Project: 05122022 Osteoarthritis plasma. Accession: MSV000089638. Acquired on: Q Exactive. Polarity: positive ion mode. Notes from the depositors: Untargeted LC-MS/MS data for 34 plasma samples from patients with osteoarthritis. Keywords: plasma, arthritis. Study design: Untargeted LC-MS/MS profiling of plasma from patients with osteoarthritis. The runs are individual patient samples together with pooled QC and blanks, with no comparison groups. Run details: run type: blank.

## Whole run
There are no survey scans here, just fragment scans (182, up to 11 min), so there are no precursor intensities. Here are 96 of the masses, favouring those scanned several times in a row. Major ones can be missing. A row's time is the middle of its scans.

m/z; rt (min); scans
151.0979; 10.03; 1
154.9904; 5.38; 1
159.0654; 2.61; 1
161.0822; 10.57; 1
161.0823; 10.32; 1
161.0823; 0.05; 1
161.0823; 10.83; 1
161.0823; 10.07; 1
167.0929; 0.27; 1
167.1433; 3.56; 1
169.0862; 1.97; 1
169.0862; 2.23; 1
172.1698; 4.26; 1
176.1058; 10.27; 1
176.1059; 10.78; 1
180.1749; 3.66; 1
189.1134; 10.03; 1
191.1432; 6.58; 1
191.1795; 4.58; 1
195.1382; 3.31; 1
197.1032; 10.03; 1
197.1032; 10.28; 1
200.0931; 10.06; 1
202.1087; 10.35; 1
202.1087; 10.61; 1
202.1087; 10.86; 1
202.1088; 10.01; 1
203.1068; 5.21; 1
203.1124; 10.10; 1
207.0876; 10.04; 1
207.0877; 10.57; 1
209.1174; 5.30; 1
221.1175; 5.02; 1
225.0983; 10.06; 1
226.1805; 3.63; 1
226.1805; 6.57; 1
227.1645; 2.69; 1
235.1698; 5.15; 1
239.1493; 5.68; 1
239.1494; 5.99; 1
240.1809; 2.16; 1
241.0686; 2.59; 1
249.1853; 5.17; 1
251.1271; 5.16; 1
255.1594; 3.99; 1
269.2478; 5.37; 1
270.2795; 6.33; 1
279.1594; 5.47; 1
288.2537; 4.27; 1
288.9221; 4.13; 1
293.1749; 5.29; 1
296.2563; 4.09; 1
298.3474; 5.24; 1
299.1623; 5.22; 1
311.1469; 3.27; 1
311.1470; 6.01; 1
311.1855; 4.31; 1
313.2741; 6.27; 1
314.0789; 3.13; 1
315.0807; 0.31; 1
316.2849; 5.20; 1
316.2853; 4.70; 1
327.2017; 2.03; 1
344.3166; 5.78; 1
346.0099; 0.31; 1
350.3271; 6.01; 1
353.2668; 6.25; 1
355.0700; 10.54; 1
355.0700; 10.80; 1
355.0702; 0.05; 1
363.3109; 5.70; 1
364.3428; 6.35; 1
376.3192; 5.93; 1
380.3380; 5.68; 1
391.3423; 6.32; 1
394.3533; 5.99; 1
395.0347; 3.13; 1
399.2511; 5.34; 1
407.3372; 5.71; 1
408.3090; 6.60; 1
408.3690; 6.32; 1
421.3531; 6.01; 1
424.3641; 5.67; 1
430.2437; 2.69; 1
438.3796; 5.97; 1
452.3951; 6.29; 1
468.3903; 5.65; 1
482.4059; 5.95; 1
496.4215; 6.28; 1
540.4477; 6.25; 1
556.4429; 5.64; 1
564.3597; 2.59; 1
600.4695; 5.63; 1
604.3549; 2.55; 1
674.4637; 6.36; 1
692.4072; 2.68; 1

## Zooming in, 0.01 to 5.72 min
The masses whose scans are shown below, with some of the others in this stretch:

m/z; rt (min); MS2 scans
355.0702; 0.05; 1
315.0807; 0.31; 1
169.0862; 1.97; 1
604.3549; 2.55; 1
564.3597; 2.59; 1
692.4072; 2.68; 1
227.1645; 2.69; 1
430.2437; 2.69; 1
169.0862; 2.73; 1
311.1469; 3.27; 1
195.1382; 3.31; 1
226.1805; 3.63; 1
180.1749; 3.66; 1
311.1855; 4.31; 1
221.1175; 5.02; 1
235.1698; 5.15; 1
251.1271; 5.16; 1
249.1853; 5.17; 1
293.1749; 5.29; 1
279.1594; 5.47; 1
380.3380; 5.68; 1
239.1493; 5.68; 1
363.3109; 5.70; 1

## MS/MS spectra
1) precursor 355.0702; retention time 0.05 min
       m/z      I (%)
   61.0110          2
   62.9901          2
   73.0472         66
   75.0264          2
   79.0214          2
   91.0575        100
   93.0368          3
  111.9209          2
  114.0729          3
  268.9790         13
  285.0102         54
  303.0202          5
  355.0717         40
Likely siloxane background ion.

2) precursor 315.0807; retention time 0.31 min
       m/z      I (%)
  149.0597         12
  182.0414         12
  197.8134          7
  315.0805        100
Ion formula probably C10H16N2NaO8+. This ion alone may not settle the call.
Peak formulas, by exact mass:
  315.0805 C10H16N2NaO8+ (precursor)
  149.0597 C9H9O2+

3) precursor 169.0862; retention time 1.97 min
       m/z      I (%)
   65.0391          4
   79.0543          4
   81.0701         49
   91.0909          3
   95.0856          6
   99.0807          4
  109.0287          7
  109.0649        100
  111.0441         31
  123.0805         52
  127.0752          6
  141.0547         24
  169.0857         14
C9H13O3+; most likely C9H12O3 as [M+H]+. No structure assigned.
Chance of each structure for C9H12O3 [M+H]+:
  3-methyl-2-(3-oxobutyl)-2H-furan-5-one, CC(=O)CCC1OC(=O)C=C1C, p=0.24
  CC(=O)CCC1=C(C)COC1=O (in silico), p=0.08
  3,5-dimethyl-5-(2-oxopropyl)furan-2-one, CC(=O)CC1(C)C=C(C)C(=O)O1, p=0.05
  2-(3-oxobutyl)cyclopentane-1,3-dione, CC(=O)CCC1C(=O)CCC1=O, p=0.03
  other, p=0.60
Peak formulas, by exact mass:
  169.0857 C9H13O3+ (precursor)
  141.0547 C7H9O3+ (loss of C2H4)
  127.0752 C7H11O2+ (loss of C2H2O)
  123.0805 C8H11O+ (loss of CH2O2)
  111.0441 C6H7O2+ (loss of C3H6O)
  109.0649 C7H9O+ (loss of C2H4O2)
  109.0287 C6H5O2+ (loss of C3H8O)
  99.0807 C6H11O+ (loss of C3H2O2)
  95.0856 C7H11+ (loss of C2H2O3)
  81.0701 C6H9+ (loss of C3H4O3)
  79.0543 C6H7+ (loss of C3H6O3)

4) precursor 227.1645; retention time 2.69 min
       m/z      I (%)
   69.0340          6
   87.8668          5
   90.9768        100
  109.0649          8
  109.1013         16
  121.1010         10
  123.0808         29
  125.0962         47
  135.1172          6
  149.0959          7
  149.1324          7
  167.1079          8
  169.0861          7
Ion formula probably C13H23O3+. This ion alone may not settle the call. Much of the strong signal is not assigned to this ion.

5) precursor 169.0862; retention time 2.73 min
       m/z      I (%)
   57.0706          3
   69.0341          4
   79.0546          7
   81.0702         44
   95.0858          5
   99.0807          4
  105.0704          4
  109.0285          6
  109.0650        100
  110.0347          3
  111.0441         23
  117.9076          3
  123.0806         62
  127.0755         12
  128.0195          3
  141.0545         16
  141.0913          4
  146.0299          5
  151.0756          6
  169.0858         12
C9H13O3+; most likely C9H12O3 as [M+H]+. No structure assigned.
Chance of each structure for C9H12O3 [M+H]+:
  3-methyl-2-(3-oxobutyl)-2H-furan-5-one, CC(=O)CCC1OC(=O)C=C1C, p=0.24
  CC(=O)CCC1=C(C)COC1=O (in silico), p=0.08
  3,5-dimethyl-5-(2-oxopropyl)furan-2-one, CC(=O)CC1(C)C=C(C)C(=O)O1, p=0.05
  2-(3-oxobutyl)cyclopentane-1,3-dione, CC(=O)CCC1C(=O)CCC1=O, p=0.03
  other, p=0.60
Peak formulas, by exact mass:
  169.0858 C9H13O3+ (precursor)
  151.0756 C9H11O2+ (loss of H2O)
  141.0545 C7H9O3+ (loss of C2H4)
  127.0755 C7H11O2+ (loss of C2H2O)
  123.0806 C8H11O+ (loss of CH2O2)
  111.0441 C6H7O2+ (loss of C3H6O)
  109.0650 C7H9O+ (loss of C2H4O2)
  109.0285 C6H5O2+ (loss of C3H8O)
  95.0858 C7H11+ (loss of C2H2O3)
  81.0702 C6H9+ (loss of C3H4O3)
  79.0546 C6H7+ (loss of C3H6O3)
  69.0341 C4H5O+ (loss of C5H8O2)

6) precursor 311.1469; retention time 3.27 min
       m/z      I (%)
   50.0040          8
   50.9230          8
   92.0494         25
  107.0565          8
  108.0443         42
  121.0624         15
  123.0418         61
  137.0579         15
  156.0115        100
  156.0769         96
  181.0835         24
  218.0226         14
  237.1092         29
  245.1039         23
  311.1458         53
Ion formula probably C14H24NaO6+. This spectrum alone may not be enough to confirm it.

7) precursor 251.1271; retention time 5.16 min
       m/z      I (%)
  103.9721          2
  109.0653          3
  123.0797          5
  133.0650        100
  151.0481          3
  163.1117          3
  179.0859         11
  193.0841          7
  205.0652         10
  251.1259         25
C14H19O4+; most likely C14H18O4 as [M+H]+. No structure assigned.
Chance of each structure for C14H18O4 [M+H]+:
  Cinoxate, CCOCCOC(=O)C=Cc1ccc(OC)cc1, p=0.39
  other, p=0.61
Peak formulas, by exact mass:
  251.1259 C14H19O4+ (precursor)
  179.0859 C14H11+
  133.0650 C9H9O+ (loss of C5H10O3)
  123.0797 C8H11O+ (loss of C6H8O3)

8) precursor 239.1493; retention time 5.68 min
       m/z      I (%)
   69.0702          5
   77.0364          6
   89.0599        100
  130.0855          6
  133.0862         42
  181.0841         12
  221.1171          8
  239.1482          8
Ion formula C10H23O6+; adduct and structure open. Class: Organooxygen compounds. Possibly formed in the source.
Peak formulas, by exact mass:
  239.1482 C10H23O6+ (precursor)
  133.0862 C6H13O3+ (loss of C4H10O3)
  89.0599 C4H9O2+ (loss of C6H14O4)
  69.0702 C5H9+

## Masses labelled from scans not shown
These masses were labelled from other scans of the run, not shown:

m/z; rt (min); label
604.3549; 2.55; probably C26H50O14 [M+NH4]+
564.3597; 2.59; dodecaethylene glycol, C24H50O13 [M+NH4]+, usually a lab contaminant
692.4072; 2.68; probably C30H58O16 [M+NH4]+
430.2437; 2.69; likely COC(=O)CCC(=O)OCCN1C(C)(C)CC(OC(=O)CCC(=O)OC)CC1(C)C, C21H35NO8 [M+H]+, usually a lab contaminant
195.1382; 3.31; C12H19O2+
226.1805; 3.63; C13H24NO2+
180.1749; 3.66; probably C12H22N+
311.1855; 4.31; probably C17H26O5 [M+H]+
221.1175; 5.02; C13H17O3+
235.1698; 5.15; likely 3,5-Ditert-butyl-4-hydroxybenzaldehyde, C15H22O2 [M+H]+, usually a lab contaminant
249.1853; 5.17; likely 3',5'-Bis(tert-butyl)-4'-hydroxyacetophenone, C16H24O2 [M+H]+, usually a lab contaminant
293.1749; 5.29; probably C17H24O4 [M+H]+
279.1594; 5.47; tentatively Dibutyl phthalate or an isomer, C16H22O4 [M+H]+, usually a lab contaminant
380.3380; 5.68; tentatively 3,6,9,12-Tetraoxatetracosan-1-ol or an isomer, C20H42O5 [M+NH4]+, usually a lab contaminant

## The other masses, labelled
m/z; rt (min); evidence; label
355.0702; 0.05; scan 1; probably a siloxane background ion
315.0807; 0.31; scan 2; tentatively C10H16N2NaO8+
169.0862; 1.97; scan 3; probably C9H12O3 [M+H]+
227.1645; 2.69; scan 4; tentatively C13H23O3+ (the spectrum may be mixed)
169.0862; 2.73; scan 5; probably C9H12O3 [M+H]+
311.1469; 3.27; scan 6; tentatively C14H24NaO6+
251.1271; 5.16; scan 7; probably C14H18O4 [M+H]+
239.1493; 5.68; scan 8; C10H23O6+
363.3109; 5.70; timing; probably [M+H]+ of the molecule that gives 380.3380 (tentatively 3,6,9,12-Tetraoxatetracosan-1-ol or an isomer), usually a lab contaminant

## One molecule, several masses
- At 5.68 min, 2 masses probably come from one molecule, tentatively 3,6,9,12-Tetraoxatetracosan-1-ol or an isomer (C20H42O5), usually a lab contaminant: 380.3380 [M+NH4]+ and 363.3109 [M+H]+.